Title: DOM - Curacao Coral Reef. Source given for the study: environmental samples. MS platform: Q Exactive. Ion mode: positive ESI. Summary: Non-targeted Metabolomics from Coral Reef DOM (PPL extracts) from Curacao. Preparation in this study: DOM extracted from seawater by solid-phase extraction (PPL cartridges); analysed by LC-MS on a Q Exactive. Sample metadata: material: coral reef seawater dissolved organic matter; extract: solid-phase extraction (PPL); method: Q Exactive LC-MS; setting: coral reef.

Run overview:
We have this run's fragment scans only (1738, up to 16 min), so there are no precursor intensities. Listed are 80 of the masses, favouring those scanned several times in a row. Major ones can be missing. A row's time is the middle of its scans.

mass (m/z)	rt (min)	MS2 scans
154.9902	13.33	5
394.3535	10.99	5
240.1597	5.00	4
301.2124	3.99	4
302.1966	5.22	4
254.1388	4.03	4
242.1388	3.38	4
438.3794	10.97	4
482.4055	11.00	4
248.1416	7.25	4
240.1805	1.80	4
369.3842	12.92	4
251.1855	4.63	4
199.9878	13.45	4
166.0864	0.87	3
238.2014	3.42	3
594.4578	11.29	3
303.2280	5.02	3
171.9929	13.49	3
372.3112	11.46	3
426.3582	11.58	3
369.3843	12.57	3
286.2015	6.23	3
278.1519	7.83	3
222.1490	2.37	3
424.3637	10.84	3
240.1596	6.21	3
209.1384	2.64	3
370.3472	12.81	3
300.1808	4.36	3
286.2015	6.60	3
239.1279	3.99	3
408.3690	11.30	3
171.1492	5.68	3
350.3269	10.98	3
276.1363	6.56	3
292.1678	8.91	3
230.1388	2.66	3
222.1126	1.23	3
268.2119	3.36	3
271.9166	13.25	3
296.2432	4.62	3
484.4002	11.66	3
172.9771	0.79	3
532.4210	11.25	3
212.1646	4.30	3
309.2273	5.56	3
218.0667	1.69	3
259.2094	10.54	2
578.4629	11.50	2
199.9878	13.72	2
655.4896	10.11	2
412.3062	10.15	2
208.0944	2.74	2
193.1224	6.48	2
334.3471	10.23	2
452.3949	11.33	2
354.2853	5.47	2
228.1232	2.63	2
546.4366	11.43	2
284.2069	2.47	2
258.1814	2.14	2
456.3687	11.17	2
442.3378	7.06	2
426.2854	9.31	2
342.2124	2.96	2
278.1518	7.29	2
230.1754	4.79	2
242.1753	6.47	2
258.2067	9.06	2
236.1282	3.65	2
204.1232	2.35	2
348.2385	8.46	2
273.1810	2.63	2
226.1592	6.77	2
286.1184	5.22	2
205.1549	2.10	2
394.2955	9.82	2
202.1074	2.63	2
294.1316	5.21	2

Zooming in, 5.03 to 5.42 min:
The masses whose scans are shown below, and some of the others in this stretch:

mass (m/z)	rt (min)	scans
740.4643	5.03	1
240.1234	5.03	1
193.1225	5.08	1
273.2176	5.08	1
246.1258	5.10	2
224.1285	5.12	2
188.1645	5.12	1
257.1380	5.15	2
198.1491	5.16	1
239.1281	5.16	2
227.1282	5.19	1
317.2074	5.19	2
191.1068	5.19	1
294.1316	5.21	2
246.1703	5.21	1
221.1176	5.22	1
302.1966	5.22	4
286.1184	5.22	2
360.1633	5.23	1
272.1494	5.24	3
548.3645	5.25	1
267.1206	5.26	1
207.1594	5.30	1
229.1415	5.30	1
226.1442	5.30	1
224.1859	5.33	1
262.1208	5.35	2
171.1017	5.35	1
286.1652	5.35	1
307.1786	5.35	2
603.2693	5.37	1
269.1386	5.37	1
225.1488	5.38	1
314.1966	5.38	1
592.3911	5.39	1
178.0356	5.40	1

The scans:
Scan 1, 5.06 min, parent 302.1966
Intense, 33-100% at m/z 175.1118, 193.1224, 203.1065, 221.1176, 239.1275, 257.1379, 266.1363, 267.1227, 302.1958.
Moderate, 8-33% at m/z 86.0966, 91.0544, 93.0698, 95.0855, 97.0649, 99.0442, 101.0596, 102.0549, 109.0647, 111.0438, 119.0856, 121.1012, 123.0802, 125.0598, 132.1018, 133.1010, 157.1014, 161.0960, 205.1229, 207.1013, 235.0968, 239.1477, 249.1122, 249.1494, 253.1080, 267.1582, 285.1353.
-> Best ion formula, uncertain: C15H28NO5+. (p = 0.89).
Peak assignments: 302.1958 precursor | 267.1582 C15H23O4+ loss of H2O + NH3 | 257.1379 C13H21O5+ loss of C2H7N | 249.1494 C15H21O3+ loss of 2 H2O + NH3 | 239.1275 C13H19O4+ | 221.1176 C13H17O3+ | 207.1013 C12H15O3+ | 205.1229 C13H17O2+ | 203.1065 C13H15O2+ | 193.1224 C12H17O2+ | 175.1118 C12H15O+ | 161.0960 C11H13O+ | 157.1014 C12H13+ | 133.1010 C10H13+ | 132.1018 C6H14NO2+ | 125.0598 C7H9O2+ | 123.0802 C8H11O+ | 119.0856 C9H11+ | 111.0438 C6H7O2+ | 109.0647 C7H9O+ | 102.0549 C4H8NO2+ | 101.0596 C5H9O2+ | 99.0442 C5H7O2+ | 97.0649 C6H9O+ | 95.0855 C7H11+ | 93.0698 C7H9+ | 91.0544 C7H7+ | 86.0966 C5H12N+

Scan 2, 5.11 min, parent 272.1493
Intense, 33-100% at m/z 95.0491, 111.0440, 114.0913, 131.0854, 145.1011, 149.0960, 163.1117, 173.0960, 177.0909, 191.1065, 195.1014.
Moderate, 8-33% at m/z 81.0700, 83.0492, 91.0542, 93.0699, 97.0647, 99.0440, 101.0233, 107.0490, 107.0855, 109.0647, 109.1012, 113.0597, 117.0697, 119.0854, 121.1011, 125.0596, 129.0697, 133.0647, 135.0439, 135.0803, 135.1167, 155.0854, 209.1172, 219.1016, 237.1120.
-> The ion is C13H22NO5+. (p = 0.99).
Peak assignments: 237.1120 C13H17O4+ loss of H2O + NH3 | 219.1016 C13H15O3+ loss of 2 H2O + NH3 | 209.1172 C12H17O3+ loss of CH5NO2 | 195.1014 C11H15O3+ loss of C2H7NO2 | 191.1065 C12H15O2+ | 177.0909 C11H13O2+ | 173.0960 C12H13O+ | 163.1117 C11H15O+ | 155.0854 C12H11+ | 149.0960 C10H13O+ | 145.1011 C11H13+ | 135.1167 C10H15+ | 135.0803 C9H11O+ | 135.0439 C8H7O2+ | 133.0647 C9H9O+ | 131.0854 C10H11+ | 129.0697 C10H9+ | 125.0596 C7H9O2+ | 119.0854 C9H11+ | 117.0697 C9H9+ | 113.0597 C6H9O2+ | 111.0440 C6H7O2+ | 109.1012 C8H13+ | 109.0647 C7H9O+ | 107.0855 C8H11+ | 107.0490 C7H7O+ | 101.0233 C4H5O3+ | 99.0440 C5H7O2+ | 97.0647 C6H9O+ | 95.0491 C6H7O+ | 93.0699 C7H9+ | 91.0542 C7H7+ | 83.0492 C5H7O+ | 81.0700 C6H9+

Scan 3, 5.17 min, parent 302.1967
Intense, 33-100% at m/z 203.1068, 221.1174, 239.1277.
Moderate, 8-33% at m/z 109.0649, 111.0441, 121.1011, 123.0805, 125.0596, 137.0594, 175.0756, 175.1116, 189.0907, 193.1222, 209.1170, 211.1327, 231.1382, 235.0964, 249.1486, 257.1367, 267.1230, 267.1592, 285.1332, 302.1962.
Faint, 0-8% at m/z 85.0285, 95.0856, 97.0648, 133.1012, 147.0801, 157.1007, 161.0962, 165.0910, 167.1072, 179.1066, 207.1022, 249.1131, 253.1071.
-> Likely formula C15H24O5 ([M+NH4]+, ion C15H28NO5+). (p = 0.90).
Peak assignments: 302.1962 precursor | 267.1592 C15H23O4+ loss of H2O + NH3 | 249.1486 C15H21O3+ loss of 2 H2O + NH3 | 239.1277 C13H19O4+ | 231.1382 C15H19O2+ | 221.1174 C13H17O3+ | 211.1327 C12H19O3+ loss of C3H9NO2 | 209.1170 C12H17O3+ | 207.1022 C12H15O3+ | 203.1068 C13H15O2+ | 193.1222 C12H17O2+ | 189.0907 C12H13O2+ | 175.1116 C12H15O+ | 167.1072 C10H15O2+ | 165.0910 C10H13O2+ | 161.0962 C11H13O+ | 157.1007 C12H13+ | 147.0801 C10H11O+ | 137.0594 C8H9O2+ | 133.1012 C10H13+ | 125.0596 C7H9O2+ | 123.0805 C8H11O+ | 111.0441 C6H7O2+ | 109.0649 C7H9O+ | 97.0648 C6H9O+ | 95.0856 C7H11+ | 85.0285 C4H5O2+

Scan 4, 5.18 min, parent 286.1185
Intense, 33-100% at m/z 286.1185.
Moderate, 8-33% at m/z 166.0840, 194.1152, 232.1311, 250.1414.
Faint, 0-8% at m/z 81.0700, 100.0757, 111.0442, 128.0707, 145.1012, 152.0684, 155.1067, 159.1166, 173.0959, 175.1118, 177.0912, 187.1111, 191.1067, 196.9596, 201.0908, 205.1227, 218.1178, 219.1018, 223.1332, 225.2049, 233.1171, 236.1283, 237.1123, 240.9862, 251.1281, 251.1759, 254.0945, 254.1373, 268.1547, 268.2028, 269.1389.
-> Precursor loses HCl to 250.1414. Low-mass fragments fit 159.1166 C12H15+, 155.1067 C9H15O2+, 145.1012 C11H13+, 128.0707 C6H10NO2+, 111.0442 C6H7O2+, 100.0757 C5H10NO+, 81.0700 C6H9+. Formula: undetermined. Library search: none.

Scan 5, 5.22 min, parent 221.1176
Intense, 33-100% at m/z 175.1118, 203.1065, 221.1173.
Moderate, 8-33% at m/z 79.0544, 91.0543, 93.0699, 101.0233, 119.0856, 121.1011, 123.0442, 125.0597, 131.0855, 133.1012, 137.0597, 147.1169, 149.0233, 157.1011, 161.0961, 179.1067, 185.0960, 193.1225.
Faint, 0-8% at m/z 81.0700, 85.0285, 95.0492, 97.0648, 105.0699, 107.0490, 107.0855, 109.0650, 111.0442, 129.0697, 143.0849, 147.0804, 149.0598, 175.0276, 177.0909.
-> The ion is C13H17O3+. (p = 1.00).
Peak assignments: 221.1173 precursor | 203.1065 C13H15O2+ loss of H2O | 193.1225 C12H17O2+ loss of CO | 185.0960 C13H13O+ loss of 2 H2O | 179.1067 C11H15O2+ loss of C2H2O | 177.0909 C11H13O2+ loss of C2H4O | 175.1118 C12H15O+ loss of CH2O2 | 161.0961 C11H13O+ loss of C2H4O2 | 157.1011 C12H13+ loss of CH2O2 + H2O | 149.0598 C9H9O2+ loss of C4H8O | 149.0233 C8H5O3+ loss of C5H12 | 147.1169 C11H15+ loss of C2H2O3 | 147.0804 C10H11O+ loss of C3H6O2 | 143.0849 C11H11+ loss of C2H6O3 | 137.0597 C8H9O2+ loss of C5H8O | 133.1012 C10H13+ loss of C3H4O3 | 131.0855 C10H11+ loss of C3H6O3 | 129.0697 C10H9+ loss of C3H8O3 | 125.0597 C7H9O2+ loss of C6H8O | 123.0442 C7H7O2+ loss of C6H10O | 119.0856 C9H11+ | 111.0442 C6H7O2+ | 109.0650 C7H9O+ | 107.0855 C8H11+ | 107.0490 C7H7O+ | 105.0699 C8H9+ | 101.0233 C4H5O3+ | 97.0648 C6H9O+ | 95.0492 C6H7O+ | 93.0699 C7H9+ | 91.0543 C7H7+ | 85.0285 C4H5O2+ | 81.0700 C6H9+ | 79.0544 C6H7+

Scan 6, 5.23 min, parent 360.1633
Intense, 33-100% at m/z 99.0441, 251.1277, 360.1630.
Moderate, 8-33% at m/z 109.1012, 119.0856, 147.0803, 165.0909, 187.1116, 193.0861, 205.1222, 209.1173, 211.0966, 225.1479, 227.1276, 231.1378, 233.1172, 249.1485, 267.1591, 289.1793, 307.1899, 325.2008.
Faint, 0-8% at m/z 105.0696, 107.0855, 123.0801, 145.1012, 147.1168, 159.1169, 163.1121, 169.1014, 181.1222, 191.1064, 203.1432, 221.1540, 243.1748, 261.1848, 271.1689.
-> Low-mass fragments fit 145.1012 C11H13+, 119.0856 C9H11+, 109.1012 C8H13+, 99.0441 C5H7O2+. Formula: undetermined. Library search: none.

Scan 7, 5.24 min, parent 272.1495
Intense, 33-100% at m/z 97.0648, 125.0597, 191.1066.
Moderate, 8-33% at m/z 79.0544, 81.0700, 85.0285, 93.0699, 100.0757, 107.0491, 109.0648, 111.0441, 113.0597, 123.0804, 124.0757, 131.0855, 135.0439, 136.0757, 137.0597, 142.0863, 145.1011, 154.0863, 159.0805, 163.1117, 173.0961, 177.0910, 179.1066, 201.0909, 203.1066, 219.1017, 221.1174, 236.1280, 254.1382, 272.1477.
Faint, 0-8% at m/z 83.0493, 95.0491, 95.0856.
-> The ion is C13H22NO5+. (p = 0.98).
Peak assignments: 272.1477 precursor | 254.1382 C13H20NO4+ loss of H2O | 236.1280 C13H18NO3+ loss of 2 H2O | 219.1017 C13H15O3+ loss of 2 H2O + NH3 | 201.0909 C13H13O2+ | 191.1066 C12H15O2+ | 179.1066 C11H15O2+ loss of C2H7NO3 | 177.0910 C11H13O2+ | 173.0961 C12H13O+ | 163.1117 C11H15O+ | 159.0805 C11H11O+ | 154.0863 C8H12NO2+ | 145.1011 C11H13+ | 137.0597 C8H9O2+ | 135.0439 C8H7O2+ | 131.0855 C10H11+ | 125.0597 C7H9O2+ | 123.0804 C8H11O+ | 113.0597 C6H9O2+ | 111.0441 C6H7O2+ | 109.0648 C7H9O+ | 107.0491 C7H7O+ | 97.0648 C6H9O+ | 95.0856 C7H11+ | 95.0491 C6H7O+ | 93.0699 C7H9+ | 85.0285 C4H5O2+ | 83.0493 C5H7O+ | 81.0700 C6H9+ | 79.0544 C6H7+

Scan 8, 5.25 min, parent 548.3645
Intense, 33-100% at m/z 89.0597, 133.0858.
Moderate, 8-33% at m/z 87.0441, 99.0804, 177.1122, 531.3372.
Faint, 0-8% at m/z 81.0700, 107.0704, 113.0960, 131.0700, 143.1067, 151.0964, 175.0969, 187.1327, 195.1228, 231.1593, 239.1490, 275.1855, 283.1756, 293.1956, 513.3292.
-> Likely formula C24H50O12 ([M+NH4]+, ion C24H54NO12+). (p = 0.99). Likely class: Organooxygen compounds.
Peak assignments: 531.3372 C24H51O12+ loss of NH3 | 283.1756 C12H27O7+ | 239.1490 C10H23O6+ | 231.1593 C12H23O4+ | 195.1228 C8H19O5+ | 177.1122 C8H17O4+ | 151.0964 C6H15O4+ | 143.1067 C8H15O2+ | 133.0858 C6H13O3+ | 131.0700 C6H11O3+ | 99.0804 C6H11O+ | 89.0597 C4H9O2+ | 87.0441 C4H7O2+ | 81.0700 C6H9+

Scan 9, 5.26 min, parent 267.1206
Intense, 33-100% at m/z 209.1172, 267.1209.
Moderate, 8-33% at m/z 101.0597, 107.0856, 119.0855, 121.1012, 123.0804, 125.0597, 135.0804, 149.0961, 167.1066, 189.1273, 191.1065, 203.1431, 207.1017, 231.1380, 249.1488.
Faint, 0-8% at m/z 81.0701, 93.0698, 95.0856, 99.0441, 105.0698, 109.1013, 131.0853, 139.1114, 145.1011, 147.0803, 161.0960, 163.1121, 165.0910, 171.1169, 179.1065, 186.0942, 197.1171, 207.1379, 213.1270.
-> Likely formula C12H20O5 ([M+Na]+, ion C12H20NaO5+). (p = 0.85).
Peak assignments: 267.1209 precursor | 209.1172 C12H17O3+ | 207.1017 C12H15O3+ | 197.1171 C11H17O3+ loss of CH3NaO2 | 191.1065 C12H15O2+ | 179.1065 C11H15O2+ | 167.1066 C10H15O2+ | 165.0910 C10H13O2+ | 163.1121 C11H15O+ | 161.0960 C11H13O+ | 149.0961 C10H13O+ | 147.0803 C10H11O+ | 145.1011 C11H13+ | 139.1114 C9H15O+ | 135.0804 C9H11O+ | 131.0853 C10H11+ | 125.0597 C7H9O2+ | 123.0804 C8H11O+ | 119.0855 C9H11+ | 109.1013 C8H13+ | 107.0856 C8H11+ | 105.0698 C8H9+ | 101.0597 C5H9O2+ | 99.0441 C5H7O2+ | 95.0856 C7H11+ | 93.0698 C7H9+ | 81.0701 C6H9+

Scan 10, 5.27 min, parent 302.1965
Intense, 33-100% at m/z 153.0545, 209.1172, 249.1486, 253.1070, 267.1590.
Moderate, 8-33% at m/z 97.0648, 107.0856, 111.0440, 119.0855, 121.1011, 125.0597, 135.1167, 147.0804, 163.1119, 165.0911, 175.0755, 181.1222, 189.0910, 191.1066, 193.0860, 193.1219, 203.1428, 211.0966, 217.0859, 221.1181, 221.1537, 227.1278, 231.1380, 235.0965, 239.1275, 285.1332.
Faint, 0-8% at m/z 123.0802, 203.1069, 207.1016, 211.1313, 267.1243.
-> Likely formula C15H24O5 ([M+NH4]+, ion C15H28NO5+). (p = 0.90).
Peak assignments: 267.1590 C15H23O4+ loss of H2O + NH3 | 249.1486 C15H21O3+ loss of 2 H2O + NH3 | 239.1275 C13H19O4+ | 231.1380 C15H19O2+ | 227.1278 C12H19O4+ loss of C3H9NO | 221.1537 C14H21O2+ | 221.1181 C13H17O3+ | 209.1172 C12H17O3+ | 207.1016 C12H15O3+ | 203.1428 C14H19O+ | 203.1069 C13H15O2+ | 193.1219 C12H17O2+ | 191.1066 C12H15O2+ | 189.0910 C12H13O2+ | 181.1222 C11H17O2+ | 165.0911 C10H13O2+ | 163.1119 C11H15O+ | 153.0545 C8H9O3+ | 147.0804 C10H11O+ | 135.1167 C10H15+ | 125.0597 C7H9O2+ | 123.0802 C8H11O+ | 119.0855 C9H11+ | 111.0440 C6H7O2+ | 107.0856 C8H11+ | 97.0648 C6H9O+

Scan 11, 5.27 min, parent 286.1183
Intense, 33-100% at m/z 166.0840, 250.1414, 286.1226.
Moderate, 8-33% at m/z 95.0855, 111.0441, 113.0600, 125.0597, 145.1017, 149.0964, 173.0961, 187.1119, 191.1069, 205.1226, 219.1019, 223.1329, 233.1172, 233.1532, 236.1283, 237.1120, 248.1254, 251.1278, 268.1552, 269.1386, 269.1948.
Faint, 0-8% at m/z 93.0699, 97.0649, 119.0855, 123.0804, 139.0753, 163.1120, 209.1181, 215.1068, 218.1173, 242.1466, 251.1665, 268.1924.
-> Precursor loses HCl to 250.1414. Low-mass fragments fit 163.1120 C11H15O+, 149.0964 C10H13O+, 145.1017 C11H13+, 125.0597 C7H9O2+, 123.0804 C8H11O+, 119.0855 C9H11+, 113.0600 C6H9O2+, 111.0441 C6H7O2+, 97.0649 C6H9O+, 95.0855 C7H11+, 93.0699 C7H9+. Formula: undetermined. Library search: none.

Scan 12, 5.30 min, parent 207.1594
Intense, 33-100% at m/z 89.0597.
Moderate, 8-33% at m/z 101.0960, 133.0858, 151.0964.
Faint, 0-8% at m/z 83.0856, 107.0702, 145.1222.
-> The ion is C10H23O4+. (p = 1.00). Likely class: Organooxygen compounds.
Peak assignments: 151.0964 C6H15O4+ loss of C4H8 | 133.0858 C6H13O3+ loss of C4H10O | 101.0960 C6H13O+ | 89.0597 C4H9O2+ | 83.0856 C6H11+

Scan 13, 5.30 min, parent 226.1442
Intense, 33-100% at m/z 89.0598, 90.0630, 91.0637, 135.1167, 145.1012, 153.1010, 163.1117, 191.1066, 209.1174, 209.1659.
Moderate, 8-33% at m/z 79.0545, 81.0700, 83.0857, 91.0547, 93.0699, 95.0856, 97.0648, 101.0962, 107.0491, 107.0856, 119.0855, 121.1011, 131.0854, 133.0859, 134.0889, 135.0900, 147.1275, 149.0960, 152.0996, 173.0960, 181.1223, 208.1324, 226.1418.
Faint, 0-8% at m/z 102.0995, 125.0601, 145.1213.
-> The ion is C12H20NO3+. (p = 0.94).
Peak assignments: 226.1418 precursor | 209.1174 C12H17O3+ loss of NH3 | 208.1324 C12H18NO2+ loss of H2O | 191.1066 C12H15O2+ loss of H2O + NH3 | 181.1223 C11H17O2+ loss of CH3NO | 173.0960 C12H13O+ loss of 2 H2O + NH3 | 163.1117 C11H15O+ loss of CH5NO2 | 149.0960 C10H13O+ loss of C2H7NO2 | 145.1213 C8H17O2+ loss of C4H3NO | 145.1012 C11H13+ | 135.1167 C10H15+ loss of C2H5NO3 | 131.0854 C10H11+ | 125.0601 C7H9O2+ | 119.0855 C9H11+ | 107.0856 C8H11+ | 107.0491 C7H7O+ | 101.0962 C6H13O+ | 97.0648 C6H9O+ | 95.0856 C7H11+ | 93.0699 C7H9+ | 91.0547 C7H7+ | 83.0857 C6H11+ | 81.0700 C6H9+ | 79.0545 C6H7+

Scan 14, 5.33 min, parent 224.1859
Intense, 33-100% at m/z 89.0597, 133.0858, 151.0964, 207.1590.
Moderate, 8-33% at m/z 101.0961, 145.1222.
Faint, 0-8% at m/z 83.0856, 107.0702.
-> C10H22O4, seen as [M+NH4]+; assigned to Triethylene glycol monobutyl ether, CCCCOCCOCCOCCO. (p = 0.96). Likely class: Organooxygen compounds.
Peak assignments: 207.1590 C10H23O4+ loss of NH3 | 151.0964 C6H15O4+ loss of C4H11N | 145.1222 C8H17O2+ | 101.0961 C6H13O+ | 89.0597 C4H9O2+ | 83.0856 C6H11+
Candidates for C10H22O4 [M+NH4]+, with the chance of each: 0.96 Triethylene glycol monobutyl ether, CCCCOCCOCCOCCO | 0.04 none of these

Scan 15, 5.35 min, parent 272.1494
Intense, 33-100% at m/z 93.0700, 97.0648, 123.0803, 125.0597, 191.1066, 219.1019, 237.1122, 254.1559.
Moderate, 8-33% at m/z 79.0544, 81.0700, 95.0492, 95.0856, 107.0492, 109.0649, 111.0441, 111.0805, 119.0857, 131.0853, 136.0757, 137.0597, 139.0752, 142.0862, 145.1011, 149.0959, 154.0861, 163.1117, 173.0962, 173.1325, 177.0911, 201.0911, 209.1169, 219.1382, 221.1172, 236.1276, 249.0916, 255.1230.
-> The ion is C13H22NO5+. (p = 0.98).
Peak assignments: 255.1230 C13H19O5+ loss of NH3 | 237.1122 C13H17O4+ loss of H2O + NH3 | 236.1276 C13H18NO3+ loss of 2 H2O | 219.1019 C13H15O3+ loss of 2 H2O + NH3 | 209.1169 C12H17O3+ loss of CH5NO2 | 201.0911 C13H13O2+ | 191.1066 C12H15O2+ | 177.0911 C11H13O2+ | 173.0962 C12H13O+ | 163.1117 C11H15O+ | 154.0861 C8H12NO2+ | 149.0959 C10H13O+ | 145.1011 C11H13+ | 139.0752 C8H11O2+ | 137.0597 C8H9O2+ | 131.0853 C10H11+ | 125.0597 C7H9O2+ | 123.0803 C8H11O+ | 119.0857 C9H11+ | 111.0805 C7H11O+ | 111.0441 C6H7O2+ | 109.0649 C7H9O+ | 107.0492 C7H7O+ | 97.0648 C6H9O+ | 95.0856 C7H11+ | 95.0492 C6H7O+ | 93.0700 C7H9+ | 81.0700 C6H9+ | 79.0544 C6H7+

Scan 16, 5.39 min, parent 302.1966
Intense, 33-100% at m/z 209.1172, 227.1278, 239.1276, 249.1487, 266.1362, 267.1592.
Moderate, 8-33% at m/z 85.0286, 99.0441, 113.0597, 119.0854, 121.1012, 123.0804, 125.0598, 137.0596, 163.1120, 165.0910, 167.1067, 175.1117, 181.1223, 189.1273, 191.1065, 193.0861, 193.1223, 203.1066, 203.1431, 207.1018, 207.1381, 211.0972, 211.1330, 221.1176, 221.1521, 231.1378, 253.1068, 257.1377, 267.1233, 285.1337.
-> Likely formula C15H24O5 ([M+NH4]+, ion C15H28NO5+). (p = 0.95).
Peak assignments: 267.1592 C15H23O4+ loss of H2O + NH3 | 257.1377 C13H21O5+ loss of C2H7N | 249.1487 C15H21O3+ loss of 2 H2O + NH3 | 239.1276 C13H19O4+ | 231.1378 C15H19O2+ | 227.1278 C12H19O4+ loss of C3H9NO | 221.1176 C13H17O3+ | 211.1330 C12H19O3+ loss of C3H9NO2 | 209.1172 C12H17O3+ | 207.1381 C13H19O2+ | 207.1018 C12H15O3+ | 203.1431 C14H19O+ | 203.1066 C13H15O2+ | 193.1223 C12H17O2+ | 191.1065 C12H15O2+ | 189.1273 C13H17O+ | 181.1223 C11H17O2+ | 175.1117 C12H15O+ | 167.1067 C10H15O2+ | 165.0910 C10H13O2+ | 163.1120 C11H15O+ | 137.0596 C8H9O2+ | 125.0598 C7H9O2+ | 123.0804 C8H11O+ | 119.0854 C9H11+ | 113.0597 C6H9O2+ | 99.0441 C5H7O2+ | 85.0286 C4H5O2+

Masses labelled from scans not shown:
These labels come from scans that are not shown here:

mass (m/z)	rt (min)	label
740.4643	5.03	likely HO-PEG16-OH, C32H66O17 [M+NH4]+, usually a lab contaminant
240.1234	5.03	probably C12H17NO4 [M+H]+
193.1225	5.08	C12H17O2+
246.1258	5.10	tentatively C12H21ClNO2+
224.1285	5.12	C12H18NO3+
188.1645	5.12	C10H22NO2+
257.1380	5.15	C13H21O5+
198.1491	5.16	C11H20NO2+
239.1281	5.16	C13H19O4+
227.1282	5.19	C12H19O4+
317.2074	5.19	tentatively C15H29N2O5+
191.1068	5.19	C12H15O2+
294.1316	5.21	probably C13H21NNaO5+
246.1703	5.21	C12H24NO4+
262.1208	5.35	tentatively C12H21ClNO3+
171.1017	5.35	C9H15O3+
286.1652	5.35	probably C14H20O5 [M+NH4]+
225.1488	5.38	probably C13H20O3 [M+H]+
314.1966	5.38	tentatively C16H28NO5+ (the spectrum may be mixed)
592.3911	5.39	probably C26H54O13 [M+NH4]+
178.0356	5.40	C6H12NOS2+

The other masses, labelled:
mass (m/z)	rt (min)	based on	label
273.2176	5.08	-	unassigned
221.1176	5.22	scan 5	C13H17O3+
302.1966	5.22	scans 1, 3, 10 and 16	probably C15H24O5 [M+NH4]+
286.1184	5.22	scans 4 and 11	unassigned
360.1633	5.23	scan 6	unassigned
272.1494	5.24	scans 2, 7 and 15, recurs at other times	C13H22NO5+ (perhaps background, or a peak's tail)
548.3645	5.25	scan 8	probably C24H50O12 [M+NH4]+
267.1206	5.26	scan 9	probably C12H20O5 [M+Na]+
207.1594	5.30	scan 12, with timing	probably [M+H]+ of the molecule that gives 224.1859 (Triethylene glycol monobutyl ether), usually a lab contaminant
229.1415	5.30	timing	probably [M+Na]+ of the molecule that gives 224.1859 (Triethylene glycol monobutyl ether), usually a lab contaminant
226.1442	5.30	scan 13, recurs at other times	C12H20NO3+ (perhaps background, or a peak's tail)
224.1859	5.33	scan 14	Triethylene glycol monobutyl ether, C10H22O4 [M+NH4]+, usually a lab contaminant
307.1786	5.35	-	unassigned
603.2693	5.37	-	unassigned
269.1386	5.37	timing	probably [M+H]+ of the molecule that gives 286.1652 (C14H20O5)

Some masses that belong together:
- At 5.33 min, 3 masses probably come from one molecule, Triethylene glycol monobutyl ether (C10H22O4), usually a lab contaminant: 224.1859 [M+NH4]+, 207.1594 [M+H]+ and 229.1415 [M+Na]+.
- At 5.35 min, 2 masses probably come from one molecule, C14H20O5: 286.1652 [M+NH4]+ and 269.1386 [M+H]+.